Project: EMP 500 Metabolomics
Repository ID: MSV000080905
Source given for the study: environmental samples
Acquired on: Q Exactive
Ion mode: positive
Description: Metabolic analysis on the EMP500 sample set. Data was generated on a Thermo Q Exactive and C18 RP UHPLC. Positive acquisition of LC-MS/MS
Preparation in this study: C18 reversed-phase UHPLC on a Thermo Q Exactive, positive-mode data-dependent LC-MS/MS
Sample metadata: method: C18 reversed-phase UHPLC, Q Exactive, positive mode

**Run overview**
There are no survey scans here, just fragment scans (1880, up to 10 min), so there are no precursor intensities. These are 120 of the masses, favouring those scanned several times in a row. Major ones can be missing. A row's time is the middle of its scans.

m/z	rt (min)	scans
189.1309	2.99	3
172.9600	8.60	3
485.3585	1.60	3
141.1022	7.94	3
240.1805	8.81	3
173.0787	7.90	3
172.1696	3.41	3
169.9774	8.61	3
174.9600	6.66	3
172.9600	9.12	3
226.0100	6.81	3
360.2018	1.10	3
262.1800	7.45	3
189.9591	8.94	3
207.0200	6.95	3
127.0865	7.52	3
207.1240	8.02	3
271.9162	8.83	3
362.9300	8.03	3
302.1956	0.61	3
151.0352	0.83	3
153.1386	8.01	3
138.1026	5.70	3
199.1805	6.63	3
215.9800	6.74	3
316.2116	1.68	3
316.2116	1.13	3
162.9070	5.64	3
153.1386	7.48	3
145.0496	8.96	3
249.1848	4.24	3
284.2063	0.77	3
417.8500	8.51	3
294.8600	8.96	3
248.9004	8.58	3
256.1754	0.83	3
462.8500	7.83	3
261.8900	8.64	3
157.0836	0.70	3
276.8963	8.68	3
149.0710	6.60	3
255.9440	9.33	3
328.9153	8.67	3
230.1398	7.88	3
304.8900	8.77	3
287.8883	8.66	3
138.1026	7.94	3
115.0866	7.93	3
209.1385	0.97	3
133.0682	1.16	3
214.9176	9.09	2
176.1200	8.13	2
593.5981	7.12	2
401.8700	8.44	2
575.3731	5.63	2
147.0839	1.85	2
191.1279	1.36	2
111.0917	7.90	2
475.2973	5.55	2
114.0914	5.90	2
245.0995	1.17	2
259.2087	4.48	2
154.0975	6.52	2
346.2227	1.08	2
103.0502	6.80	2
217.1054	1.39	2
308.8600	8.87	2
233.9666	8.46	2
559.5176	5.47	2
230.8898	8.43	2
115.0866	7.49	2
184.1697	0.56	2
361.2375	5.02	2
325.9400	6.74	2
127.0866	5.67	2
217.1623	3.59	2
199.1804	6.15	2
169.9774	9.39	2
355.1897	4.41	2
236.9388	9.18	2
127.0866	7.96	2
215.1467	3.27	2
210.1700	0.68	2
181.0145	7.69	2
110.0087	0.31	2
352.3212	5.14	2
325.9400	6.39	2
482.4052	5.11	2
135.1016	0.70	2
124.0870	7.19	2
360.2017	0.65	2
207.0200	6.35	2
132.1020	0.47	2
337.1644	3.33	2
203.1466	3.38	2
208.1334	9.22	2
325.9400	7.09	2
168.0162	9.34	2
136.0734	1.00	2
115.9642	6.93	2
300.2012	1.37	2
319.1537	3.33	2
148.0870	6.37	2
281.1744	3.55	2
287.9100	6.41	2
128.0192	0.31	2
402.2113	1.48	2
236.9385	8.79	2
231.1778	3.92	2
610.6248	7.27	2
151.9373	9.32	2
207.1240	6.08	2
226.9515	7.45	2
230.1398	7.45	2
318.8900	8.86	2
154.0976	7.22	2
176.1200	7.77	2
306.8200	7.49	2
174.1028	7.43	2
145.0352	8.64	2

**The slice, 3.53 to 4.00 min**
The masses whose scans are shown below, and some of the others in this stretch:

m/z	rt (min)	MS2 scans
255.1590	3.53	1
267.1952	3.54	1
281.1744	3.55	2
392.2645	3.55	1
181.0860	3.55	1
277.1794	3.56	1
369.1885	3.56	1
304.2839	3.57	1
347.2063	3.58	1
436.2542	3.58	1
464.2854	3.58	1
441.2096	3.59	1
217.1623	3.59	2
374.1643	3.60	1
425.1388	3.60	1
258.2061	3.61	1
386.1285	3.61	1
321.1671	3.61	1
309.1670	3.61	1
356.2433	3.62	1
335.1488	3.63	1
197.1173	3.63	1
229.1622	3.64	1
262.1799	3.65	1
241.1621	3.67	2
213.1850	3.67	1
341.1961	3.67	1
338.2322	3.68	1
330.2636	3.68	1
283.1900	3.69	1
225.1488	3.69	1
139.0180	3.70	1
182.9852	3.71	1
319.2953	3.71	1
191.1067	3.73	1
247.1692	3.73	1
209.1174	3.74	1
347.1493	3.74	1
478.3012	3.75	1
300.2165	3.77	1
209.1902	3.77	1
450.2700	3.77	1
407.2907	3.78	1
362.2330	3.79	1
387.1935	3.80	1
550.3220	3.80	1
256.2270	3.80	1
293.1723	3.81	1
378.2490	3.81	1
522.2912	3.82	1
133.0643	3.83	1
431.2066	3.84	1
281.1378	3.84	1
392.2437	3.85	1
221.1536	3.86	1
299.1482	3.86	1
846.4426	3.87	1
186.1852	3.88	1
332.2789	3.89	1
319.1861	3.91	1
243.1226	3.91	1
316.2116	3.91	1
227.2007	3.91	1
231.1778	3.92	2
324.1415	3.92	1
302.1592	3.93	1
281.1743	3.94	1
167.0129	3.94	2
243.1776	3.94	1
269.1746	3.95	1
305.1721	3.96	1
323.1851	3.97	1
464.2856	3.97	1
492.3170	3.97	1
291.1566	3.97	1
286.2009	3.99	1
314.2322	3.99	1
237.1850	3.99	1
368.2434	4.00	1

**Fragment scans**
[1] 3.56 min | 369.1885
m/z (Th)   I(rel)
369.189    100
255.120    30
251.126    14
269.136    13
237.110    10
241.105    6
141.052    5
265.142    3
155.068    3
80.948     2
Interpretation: Ion C17H30NaO7+, likely [M+Na]+ of C17H30O7; structure open. Estimated probability 0.98.
Peaks: 141.052 = C5H10NaO3+; 155.068 = C6H12NaO3+; 237.110 = C11H18NaO4+; 241.105 = C10H18NaO5+; 251.126 = C12H20NaO4+; 255.120 = C11H20NaO5+; 265.142 = C13H22NaO4+; 269.136 = C12H22NaO5+; 369.189 = C17H30NaO7+ precursor

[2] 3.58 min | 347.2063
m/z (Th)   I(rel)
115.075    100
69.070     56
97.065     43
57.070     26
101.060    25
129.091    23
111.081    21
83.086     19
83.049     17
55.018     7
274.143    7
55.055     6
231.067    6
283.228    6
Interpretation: Elutes with scan 1, and the two masses fit one molecule, C17H30O7, as [M+Na]+ there and [M+H]+ here. That would make the ion C17H31O7+.
Peaks: 55.018 = C3H3O+; 55.055 = C4H7+; 57.070 = C4H9+; 69.070 = C5H9+; 83.049 = C5H7O+; 83.086 = C6H11+; 97.065 = C6H9O+; 101.060 = C5H9O2+; 111.081 = C7H11O+; 115.075 = C6H11O2+; 129.091 = C7H13O2+

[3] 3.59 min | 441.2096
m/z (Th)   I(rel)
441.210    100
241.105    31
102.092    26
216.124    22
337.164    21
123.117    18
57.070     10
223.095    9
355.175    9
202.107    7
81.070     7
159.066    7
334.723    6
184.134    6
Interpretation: Ion C20H34NaO9+, likely [M+Na]+ of C20H34O9; structure open. This scan alone may not settle the call. Estimated probability 0.90.
Peaks: 57.070 = C4H9+; 81.070 = C6H9+; 123.117 = C9H15+; 159.066 = C7H11O4+; 223.095 = C10H16NaO4+; 241.105 = C10H18NaO5+; 355.175 = C18H27O7+; 441.210 = C20H34NaO9+ precursor

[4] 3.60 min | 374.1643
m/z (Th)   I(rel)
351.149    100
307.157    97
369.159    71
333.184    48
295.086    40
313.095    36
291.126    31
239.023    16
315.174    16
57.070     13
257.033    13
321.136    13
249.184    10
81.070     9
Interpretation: By mass alone: 81.070 C6H9+, 57.070 C4H9+.

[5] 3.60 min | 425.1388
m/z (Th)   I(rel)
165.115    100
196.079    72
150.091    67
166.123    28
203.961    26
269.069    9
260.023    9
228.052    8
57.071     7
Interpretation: By mass alone: 150.091 C9H12NO+, 57.071 C4H9+. Candidate ion formulas, none certain: C19H25N2O7S+, score 0.11.

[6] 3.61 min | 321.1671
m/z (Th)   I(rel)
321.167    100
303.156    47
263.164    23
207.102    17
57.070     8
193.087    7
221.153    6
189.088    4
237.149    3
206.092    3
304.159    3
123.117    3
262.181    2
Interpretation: Ion C16H26NaO5+, likely [M+Na]+ of C16H26O5; structure open. Estimated probability 0.92.
Peaks: 57.070 = C4H9+; 123.117 = C9H15+; 189.088 = C10H14NaO2+; 193.087 = C11H13O3+; 207.102 = C12H15O3+; 221.153 = C14H21O2+; 237.149 = C14H21O3+; 263.164 = C16H23O3+; 303.156 = C16H24NaO4+; 321.167 = C16H26NaO5+ precursor

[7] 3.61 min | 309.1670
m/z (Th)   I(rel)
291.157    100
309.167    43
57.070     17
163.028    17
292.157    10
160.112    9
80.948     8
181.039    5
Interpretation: Ion C15H26NaO5+, likely [M+Na]+ of C15H26O5; structure open. Estimated probability 0.88.
Peaks: 57.070 = C4H9+; 291.157 = C15H24NaO4+; 309.167 = C15H26NaO5+ precursor

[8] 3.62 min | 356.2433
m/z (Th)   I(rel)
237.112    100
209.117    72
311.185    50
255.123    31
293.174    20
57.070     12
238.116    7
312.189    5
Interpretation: Ion C19H34NO5+, likely [M+NH4]+ of C19H30O5; structure open. Estimated probability 0.87.
Peaks: 57.070 = C4H9+; 209.117 = C12H17O3+; 255.123 = C13H19O5+; 293.174 = C17H25O4+; 311.185 = C17H27O5+

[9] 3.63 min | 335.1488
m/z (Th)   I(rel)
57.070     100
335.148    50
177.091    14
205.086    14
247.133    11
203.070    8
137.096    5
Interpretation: Ion C18H23O6+, likely [M+H]+ of C18H22O6; structure open. Estimated probability 0.92.
Structure candidates for C18H22O6 [M+H]+, most likely first: Chermesinone C, CCC(C)C(=O)C1C(=O)OC2(C)C(=O)C=C3C=C(C)OC(O)C3C12: 15%; Peyronellone A, CCC(C)C12OC(=O)C3(O)CC(O1)c1c(cc(O)c(C)c1O)C32C: 5%; none of these: 80%
Peaks: 57.070 = C4H9+; 137.096 = C9H13O+; 177.091 = C11H13O2+; 203.070 = C12H11O3+; 205.086 = C12H13O3+; 247.133 = C15H19O3+; 335.148 = C18H23O6+ precursor

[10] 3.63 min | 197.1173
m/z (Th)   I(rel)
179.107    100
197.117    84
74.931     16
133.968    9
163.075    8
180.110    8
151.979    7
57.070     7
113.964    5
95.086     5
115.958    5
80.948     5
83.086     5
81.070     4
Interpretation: Ion C11H17O3+, likely [M+H]+ of C11H16O3; structure open. Estimated probability 0.79.
Peaks: 57.070 = C4H9+; 81.070 = C6H9+; 83.086 = C6H11+; 95.086 = C7H11+; 163.075 = C10H11O2+; 179.107 = C11H15O2+; 197.117 = C11H17O3+ precursor

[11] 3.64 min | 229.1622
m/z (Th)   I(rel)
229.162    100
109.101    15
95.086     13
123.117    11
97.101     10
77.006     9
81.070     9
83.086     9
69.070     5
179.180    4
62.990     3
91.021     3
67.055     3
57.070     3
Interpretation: Ion C13H25OS+, likely [M+H]+ of C13H24OS; structure open. Estimated probability 0.81.
Peaks: 57.070 = C4H9+; 62.990 = CH3OS+; 67.055 = C5H7+; 69.070 = C5H9+; 77.006 = C2H5OS+; 81.070 = C6H9+; 83.086 = C6H11+; 91.021 = C3H7OS+; 95.086 = C7H11+; 97.101 = C7H13+; 109.101 = C8H13+; 123.117 = C9H15+; 179.180 = C13H23+; 229.162 = C13H25OS+ precursor

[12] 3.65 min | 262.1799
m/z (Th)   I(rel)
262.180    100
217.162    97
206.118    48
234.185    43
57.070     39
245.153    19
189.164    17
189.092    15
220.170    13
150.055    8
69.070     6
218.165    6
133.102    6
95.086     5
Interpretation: Ion C16H24NO2+, likely [M+H]+ of C16H23NO2; structure open. Estimated probability 0.89.
Structure candidates for C16H23NO2 [M+H]+, most likely first: CC(C)(C)C1=CC(=CC(N)=O)C=C(C(C)(C)C)C1=O: 22%; none of these: 78%
Peaks: 57.070 = C4H9+; 69.070 = C5H9+; 95.086 = C7H11+; 133.102 = C10H13+; 150.055 = C8H8NO2+; 189.092 = C12H13O2+; 189.164 = C14H21+; 206.118 = C12H16NO2+; 220.170 = C14H22NO+; 234.185 = C15H24NO+; 245.153 = C16H21O2+; 262.180 = C16H24NO2+ precursor

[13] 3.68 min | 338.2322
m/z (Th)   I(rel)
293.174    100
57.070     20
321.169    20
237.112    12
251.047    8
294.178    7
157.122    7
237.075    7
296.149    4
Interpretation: The ion is C19H32NO4+. This scan alone may not settle the call. Estimated probability 0.97.
Peaks: 57.070 = C4H9+; 157.122 = C9H17O2+; 237.112 = C13H17O4+; 293.174 = C17H25O4+

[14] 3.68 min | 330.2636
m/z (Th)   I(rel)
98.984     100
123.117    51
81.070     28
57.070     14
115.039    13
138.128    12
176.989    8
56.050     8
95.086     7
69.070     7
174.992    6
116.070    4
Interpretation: Tentative composition C18H36NO4+. Estimated probability 0.65.
Peaks: 57.070 = C4H9+; 69.070 = C5H9+; 81.070 = C6H9+; 95.086 = C7H11+; 115.039 = C5H7O3+; 123.117 = C9H15+

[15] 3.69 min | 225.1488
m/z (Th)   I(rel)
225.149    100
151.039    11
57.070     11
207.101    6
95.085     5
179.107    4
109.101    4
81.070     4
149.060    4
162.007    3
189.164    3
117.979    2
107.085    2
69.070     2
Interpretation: Tentative composition C13H21O3+. Estimated probability 0.60.
Peaks: 57.070 = C4H9+; 69.070 = C5H9+; 81.070 = C6H9+; 95.085 = C7H11+; 107.085 = C8H11+; 109.101 = C8H13+; 179.107 = C11H15O2+; 225.149 = C13H21O3+ precursor

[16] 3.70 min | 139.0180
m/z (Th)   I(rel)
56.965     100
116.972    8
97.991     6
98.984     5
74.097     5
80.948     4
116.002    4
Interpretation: Reads as inorganic or metal-containing ion. Estimated probability 0.80.

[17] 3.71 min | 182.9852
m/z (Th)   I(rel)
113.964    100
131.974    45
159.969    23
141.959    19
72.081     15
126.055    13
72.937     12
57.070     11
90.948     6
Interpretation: Reads as inorganic or metal-containing ion. Estimated probability 0.80.

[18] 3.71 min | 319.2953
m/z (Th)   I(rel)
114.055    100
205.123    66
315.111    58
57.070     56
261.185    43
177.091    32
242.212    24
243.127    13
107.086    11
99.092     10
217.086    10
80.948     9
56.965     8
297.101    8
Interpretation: By mass alone: 114.055 C5H8NO2+, 107.086 C8H11+, 99.092 C5H11N2+, 57.070 C4H9+.

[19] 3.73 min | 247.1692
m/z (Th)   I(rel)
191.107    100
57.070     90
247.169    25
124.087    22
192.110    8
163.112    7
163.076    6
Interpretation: Tentative composition C16H23O2+. Estimated probability 0.65.
Peaks: 57.070 = C4H9+; 163.076 = C10H11O2+; 163.112 = C11H15O+; 191.107 = C12H15O2+; 247.169 = C16H23O2+ precursor

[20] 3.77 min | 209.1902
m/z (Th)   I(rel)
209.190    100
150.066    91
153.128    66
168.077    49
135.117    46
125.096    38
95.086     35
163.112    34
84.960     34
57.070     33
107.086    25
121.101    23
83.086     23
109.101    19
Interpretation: The ion is C14H25O+. Estimated probability 1.00.
Structure candidates for C14H26O2 [M+H-H2O]+, most likely first: 2,4,7,9-Tetramethyl-5-decyne-4,7-diol, CC(C)CC(C)(O)C#CC(C)(O)CC(C)C: 29%; none of these: 71%
Peaks: 57.070 = C4H9+; 83.086 = C6H11+; 95.086 = C7H11+; 107.086 = C8H11+; 109.101 = C8H13+; 121.101 = C9H13+; 125.096 = C8H13O+; 135.117 = C10H15+; 153.128 = C10H17O+; 209.190 = C14H25O+ precursor

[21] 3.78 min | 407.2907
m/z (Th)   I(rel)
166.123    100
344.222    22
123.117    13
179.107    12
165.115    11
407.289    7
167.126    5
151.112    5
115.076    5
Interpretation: Candidate ion formulas, none certain: C23H39N2O4+, score 0.88. Top candidate: [M+H]+ of C23H38N2O4. If C23H39N2O4+: fragments: 344.222 C21H30NO3+, 179.107 C11H15O2+, 166.123 C10H16NO+, 151.112 C10H15O+, 123.117 C9H15+, 115.076 C6H11O2+.

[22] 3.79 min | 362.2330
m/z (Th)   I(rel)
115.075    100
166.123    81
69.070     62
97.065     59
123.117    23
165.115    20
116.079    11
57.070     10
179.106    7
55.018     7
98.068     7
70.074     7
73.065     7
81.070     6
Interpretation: Tentative composition C21H32NO4+. Estimated probability 0.82.
Peaks: 55.018 = C3H3O+; 57.070 = C4H9+; 69.070 = C5H9+; 73.065 = C4H9O+; 81.070 = C6H9+; 97.065 = C6H9O+; 115.075 = C6H11O2+; 123.117 = C9H15+; 165.115 = C10H15NO+•; 166.123 = C10H16NO+; 179.106 = C11H15O2+

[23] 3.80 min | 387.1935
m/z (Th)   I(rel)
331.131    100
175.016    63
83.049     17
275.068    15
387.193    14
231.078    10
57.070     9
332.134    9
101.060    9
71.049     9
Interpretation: Tentative composition C21H27N2O5+. Estimated probability 0.75.
Peaks: 57.070 = C4H9+; 71.049 = C4H7O+; 83.049 = C5H7O+; 101.060 = C5H9O2+; 275.068 = C13H11N2O5+; 331.131 = C17H19N2O5+; 387.193 = C21H27N2O5+ precursor

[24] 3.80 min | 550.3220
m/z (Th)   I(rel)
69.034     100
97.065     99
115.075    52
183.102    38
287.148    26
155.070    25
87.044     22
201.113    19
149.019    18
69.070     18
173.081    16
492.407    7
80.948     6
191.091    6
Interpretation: Tentative composition C26H48NO11+. Estimated probability 0.63.
Peaks: 69.034 = C4H5O+; 69.070 = C5H9+; 87.044 = C4H7O2+; 97.065 = C6H9O+; 115.075 = C6H11O2+; 155.070 = C8H11O3+; 173.081 = C8H13O4+; 183.102 = C10H15O3+; 191.091 = C8H15O5+; 201.113 = C10H17O4+; 287.148 = C14H23O6+

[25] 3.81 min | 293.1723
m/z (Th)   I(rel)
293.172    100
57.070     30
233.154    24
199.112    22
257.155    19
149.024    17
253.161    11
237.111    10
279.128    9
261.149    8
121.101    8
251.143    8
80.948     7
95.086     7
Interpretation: Tentative composition C15H26NaO4+.

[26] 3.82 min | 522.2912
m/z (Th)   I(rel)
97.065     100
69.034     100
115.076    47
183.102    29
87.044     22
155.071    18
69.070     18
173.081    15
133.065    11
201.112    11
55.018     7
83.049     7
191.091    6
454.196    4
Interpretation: Ion C24H44NO11+, likely [M+NH4]+ of C24H40O11; structure open. This scan alone may not settle the call. Estimated probability 0.82.
Peaks: 55.018 = C3H3O+; 69.034 = C4H5O+; 69.070 = C5H9+; 83.049 = C5H7O+; 87.044 = C4H7O2+; 97.065 = C6H9O+; 115.076 = C6H11O2+; 133.065 = C9H9O+; 155.071 = C8H11O3+; 173.081 = C8H13O4+; 183.102 = C10H15O3+; 191.091 = C8H15O5+; 201.112 = C10H17O4+

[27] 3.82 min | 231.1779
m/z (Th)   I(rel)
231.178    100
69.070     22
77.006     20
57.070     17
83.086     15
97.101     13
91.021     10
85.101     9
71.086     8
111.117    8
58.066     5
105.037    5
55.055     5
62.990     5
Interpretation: Ion C13H27OS+, likely [M+H]+ of C13H26OS; structure open. Estimated probability 0.76.
Structure candidates for C13H26OS [M+H]+, most likely first: 1-sulfinyltridecane, CCCCCCCCCCCCC=S=O: 11%; none of these: 89%
Peaks: 55.055 = C4H7+; 57.070 = C4H9+; 62.990 = CH3OS+; 69.070 = C5H9+; 71.086 = C5H11+; 77.006 = C2H5OS+; 83.086 = C6H11+; 85.101 = C6H13+; 91.021 = C3H7OS+; 97.101 = C7H13+; 105.037 = C4H9OS+; 111.117 = C8H15+; 231.178 = C13H27OS+ precursor

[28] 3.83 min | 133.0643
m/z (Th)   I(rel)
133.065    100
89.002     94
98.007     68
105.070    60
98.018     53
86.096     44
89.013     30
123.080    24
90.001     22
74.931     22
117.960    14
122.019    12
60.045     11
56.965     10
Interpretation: Losses from the precursor: CO to 105.070. By mass alone: 105.070 C8H9+, 86.096 C5H12N+. Often a marker: 86.096 (leucine or isoleucine immonium); isomers are possible.

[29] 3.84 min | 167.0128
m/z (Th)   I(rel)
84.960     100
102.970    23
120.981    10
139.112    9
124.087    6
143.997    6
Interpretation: Reads as inorganic or metal-containing ion. Estimated probability 0.80.

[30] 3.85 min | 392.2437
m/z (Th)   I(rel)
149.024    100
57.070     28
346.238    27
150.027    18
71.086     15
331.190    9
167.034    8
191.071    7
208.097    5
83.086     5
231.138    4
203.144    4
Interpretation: Ion C22H34NO5+, likely [M+H]+ of C22H33NO5; structure open. This scan alone may not settle the call. Estimated probability 0.88.
Peaks: 57.070 = C4H9+; 71.086 = C5H11+; 83.086 = C6H11+; 149.024 = C8H5O3+; 167.034 = C8H7O4+; 191.071 = C11H11O3+; 203.144 = C14H19O+; 208.097 = C11H14NO3+; 231.138 = C15H19O2+; 331.190 = C20H27O4+; 346.238 = C21H32NO3+

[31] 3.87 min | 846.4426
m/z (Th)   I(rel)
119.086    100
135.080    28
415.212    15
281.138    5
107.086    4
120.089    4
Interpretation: Tentative composition C48H64NO12+. This ion alone may not settle the call. Estimated probability 0.71.
Peaks: 107.086 = C8H11+; 119.086 = C9H11+; 135.080 = C9H11O+; 281.138 = C15H21O5+; 415.212 = C24H31O6+

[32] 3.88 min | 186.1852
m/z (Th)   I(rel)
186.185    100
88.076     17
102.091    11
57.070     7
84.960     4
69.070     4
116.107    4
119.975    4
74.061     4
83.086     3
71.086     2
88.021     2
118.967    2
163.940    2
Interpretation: [M+H]+ of C11H23NO; probably undecanamide, CCCCCCCCCCC(N)=O or a near isomer. Estimated probability 0.70.
Peaks: 57.070 = C4H9+; 69.070 = C5H9+; 71.086 = C5H11+; 74.061 = C3H8NO+; 83.086 = C6H11+; 88.076 = C4H10NO+; 102.091 = C5H12NO+; 116.107 = C6H14NO+; 186.185 = C11H24NO+ precursor

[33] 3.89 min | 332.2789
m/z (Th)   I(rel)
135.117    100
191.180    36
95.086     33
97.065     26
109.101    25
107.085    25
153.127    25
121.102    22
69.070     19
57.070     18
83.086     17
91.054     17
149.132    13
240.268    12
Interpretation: Ion C18H38NO4+, likely [M+NH4]+ of C18H34O4; structure open. Estimated probability 0.87.
Structure candidates for C18H34O4 [M+NH4]+, most likely first: CC(C)CC(C)(C#CC(C)(CC(C)C)OCCO)OCCO: 29%; none of these: 71%
Peaks: 57.070 = C4H9+; 69.070 = C5H9+; 83.086 = C6H11+; 91.054 = C7H7+; 95.086 = C7H11+; 97.065 = C6H9O+; 107.085 = C8H11+; 109.101 = C8H13+; 121.102 = C9H13+; 135.117 = C10H15+; 149.132 = C11H17+; 153.127 = C10H17O+; 240.268 = C16H34N+

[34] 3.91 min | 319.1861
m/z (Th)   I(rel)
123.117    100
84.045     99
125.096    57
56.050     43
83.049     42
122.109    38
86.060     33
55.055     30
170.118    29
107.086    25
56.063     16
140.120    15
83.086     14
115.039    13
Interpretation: Ion C14H27N2O6+, likely [M+NH4]+ of C14H23NO6; structure open. This ion alone may not settle the call. Estimated probability 0.80.
Peaks: 55.055 = C4H7+; 56.050 = C3H6N+; 83.049 = C5H7O+; 83.086 = C6H11+; 84.045 = C4H6NO+; 86.060 = C4H8NO+; 107.086 = C8H11+; 115.039 = C5H7O3+; 123.117 = C9H15+; 125.096 = C8H13O+; 170.118 = C9H16NO2+

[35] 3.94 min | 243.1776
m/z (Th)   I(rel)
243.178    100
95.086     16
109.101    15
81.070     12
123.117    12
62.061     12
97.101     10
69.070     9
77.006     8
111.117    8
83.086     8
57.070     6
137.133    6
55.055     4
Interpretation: Ion C14H27OS+, likely [M+H]+ of C14H26OS; structure open. This scan alone may not settle the call. Estimated probability 0.73.
Peaks: 55.055 = C4H7+; 57.070 = C4H9+; 69.070 = C5H9+; 77.006 = C2H5OS+; 81.070 = C6H9+; 83.086 = C6H11+; 95.086 = C7H11+; 97.101 = C7H13+; 109.101 = C8H13+; 111.117 = C8H15+; 123.117 = C9H15+; 137.133 = C10H17+; 243.178 = C14H27OS+ precursor

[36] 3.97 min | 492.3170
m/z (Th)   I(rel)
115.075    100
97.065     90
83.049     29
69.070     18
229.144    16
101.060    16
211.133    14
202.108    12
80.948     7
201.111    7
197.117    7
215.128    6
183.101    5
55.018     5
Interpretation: Ion C24H46NO9+, likely [M+NH4]+ of C24H42O9; structure open. Estimated probability 0.95.
Peaks: 55.018 = C3H3O+; 69.070 = C5H9+; 83.049 = C5H7O+; 97.065 = C6H9O+; 101.060 = C5H9O2+; 115.075 = C6H11O2+; 183.101 = C10H15O3+; 197.117 = C11H17O3+; 201.111 = C10H17O4+; 202.108 = C9H16NO4+; 211.133 = C12H19O3+; 215.128 = C11H19O4+; 229.144 = C12H21O4+

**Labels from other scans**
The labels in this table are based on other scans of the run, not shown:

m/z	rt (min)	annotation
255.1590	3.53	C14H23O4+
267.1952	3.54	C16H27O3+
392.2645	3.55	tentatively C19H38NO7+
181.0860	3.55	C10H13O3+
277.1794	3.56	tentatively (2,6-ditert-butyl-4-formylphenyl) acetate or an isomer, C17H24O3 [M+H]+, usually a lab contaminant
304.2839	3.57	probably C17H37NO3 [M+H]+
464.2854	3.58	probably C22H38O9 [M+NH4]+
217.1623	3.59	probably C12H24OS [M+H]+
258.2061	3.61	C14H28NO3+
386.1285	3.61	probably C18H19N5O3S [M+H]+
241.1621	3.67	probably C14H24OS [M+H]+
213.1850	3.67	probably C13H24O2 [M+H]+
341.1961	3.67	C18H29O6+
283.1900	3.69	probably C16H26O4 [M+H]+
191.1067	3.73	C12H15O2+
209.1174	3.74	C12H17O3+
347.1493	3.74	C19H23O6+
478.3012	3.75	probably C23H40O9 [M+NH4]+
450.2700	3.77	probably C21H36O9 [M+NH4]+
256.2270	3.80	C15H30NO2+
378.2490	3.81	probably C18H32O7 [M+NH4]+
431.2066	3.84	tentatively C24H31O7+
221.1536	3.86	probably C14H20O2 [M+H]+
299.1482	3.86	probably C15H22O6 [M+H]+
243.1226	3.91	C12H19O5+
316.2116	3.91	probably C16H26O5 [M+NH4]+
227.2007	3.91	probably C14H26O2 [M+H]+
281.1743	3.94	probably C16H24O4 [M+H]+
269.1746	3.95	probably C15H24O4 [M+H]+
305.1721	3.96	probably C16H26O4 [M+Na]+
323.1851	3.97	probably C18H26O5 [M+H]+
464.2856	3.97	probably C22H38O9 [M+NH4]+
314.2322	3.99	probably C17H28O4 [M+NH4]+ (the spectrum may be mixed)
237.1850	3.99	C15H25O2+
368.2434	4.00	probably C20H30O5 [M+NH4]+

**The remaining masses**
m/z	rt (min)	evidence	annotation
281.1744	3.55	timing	probably [M+H-H2O]+ of the molecule that gives 321.1671 (C16H26O5)
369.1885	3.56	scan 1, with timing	probably [M+Na]+ of the molecule that gives 347.2063 (C17H30O7)
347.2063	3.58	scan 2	probably C17H30O7 [M+H]+
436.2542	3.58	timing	probably [M+NH4]+ of the molecule that gives 441.2096 (C20H34O9)
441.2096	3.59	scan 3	probably C20H34O9 [M+Na]+
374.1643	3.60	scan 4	unassigned
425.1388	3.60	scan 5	unassigned
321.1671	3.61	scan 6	probably C16H26O5 [M+Na]+
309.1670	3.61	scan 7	probably C15H26O5 [M+Na]+
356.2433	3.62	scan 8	probably C19H30O5 [M+NH4]+
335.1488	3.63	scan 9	probably C18H22O6 [M+H]+
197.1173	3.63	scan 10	probably C11H16O3 [M+H]+
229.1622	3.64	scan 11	probably C13H24OS [M+H]+
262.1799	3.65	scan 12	probably C16H23NO2 [M+H]+
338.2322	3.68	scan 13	probably C19H32NO4+
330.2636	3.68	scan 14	tentatively C18H36NO4+
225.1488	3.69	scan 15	tentatively C13H21O3+
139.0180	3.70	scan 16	probably an inorganic or metal-containing ion
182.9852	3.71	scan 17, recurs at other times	probably an inorganic or metal-containing ion (perhaps background, or a peak's tail)
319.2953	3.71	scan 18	unassigned
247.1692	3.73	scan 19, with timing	probably [M+H-2H2O]+ of the molecule that gives 283.1900 (C16H26O4)
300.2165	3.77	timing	probably [M+NH4]+ of the molecule that gives 283.1900 (C16H26O4)
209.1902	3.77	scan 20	C14H25O+
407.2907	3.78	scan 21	unassigned
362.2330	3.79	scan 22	tentatively C21H32NO4+
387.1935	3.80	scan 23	tentatively C21H27N2O5+
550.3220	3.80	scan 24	tentatively C26H48NO11+
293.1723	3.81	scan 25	tentatively C15H26NaO4+
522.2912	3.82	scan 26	probably C24H40O11 [M+NH4]+
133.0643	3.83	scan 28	unassigned
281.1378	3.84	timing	probably [M+H-H2O]+ of the molecule that gives 299.1482 (C15H22O6)
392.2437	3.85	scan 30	probably C22H33NO5 [M+H]+
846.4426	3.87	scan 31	tentatively C48H64NO12+
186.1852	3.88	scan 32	likely undecanamide or an isomer, C11H23NO [M+H]+
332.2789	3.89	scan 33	probably C18H34O4 [M+NH4]+
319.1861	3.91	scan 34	probably C14H23NO6 [M+NH4]+
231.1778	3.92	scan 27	probably C13H26OS [M+H]+
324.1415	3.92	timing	probably [M+Na]+ of the molecule that gives 319.1861 (C14H23NO6)
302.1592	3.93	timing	probably [M+H]+ of the molecule that gives 319.1861 (C14H23NO6)
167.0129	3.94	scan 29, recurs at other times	probably an inorganic or metal-containing ion (perhaps background, or a peak's tail)
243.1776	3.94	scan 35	probably C14H26OS [M+H]+
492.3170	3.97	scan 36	probably C24H42O9 [M+NH4]+
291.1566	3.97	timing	probably [M+Na]+ of the molecule that gives 269.1746 (C15H24O4)
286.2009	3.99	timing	probably [M+NH4]+ of the molecule that gives 269.1746 (C15H24O4)

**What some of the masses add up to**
- At 3.58 min, 2 masses probably come from one molecule, C17H30O7: 347.2063 [M+H]+ and 369.1885 [M+Na]+.
- At 3.59 min, 2 masses probably come from one molecule, C20H34O9: 441.2096 [M+Na]+ and 436.2542 [M+NH4]+.
- At 3.61 min, 2 masses probably come from one molecule, C16H26O5: 321.1671 [M+Na]+ and 281.1744 [M+H-H2O]+.
- At 3.69 min, 3 masses probably come from one molecule, C16H26O4: 283.1900 [M+H]+, 300.2165 [M+NH4]+ and 247.1692 [M+H-2H2O]+.
- At 3.86 min, 2 masses probably come from one molecule, C15H22O6: 299.1482 [M+H]+ and 281.1378 [M+H-H2O]+.
- At 3.91 min, 3 masses probably come from one molecule, C14H23NO6: 319.1861 [M+NH4]+, 302.1592 [M+H]+ and 324.1415 [M+Na]+.
- At 3.95 min, 3 masses probably come from one molecule, C15H24O4: 269.1746 [M+H]+, 291.1566 [M+Na]+ and 286.2009 [M+NH4]+.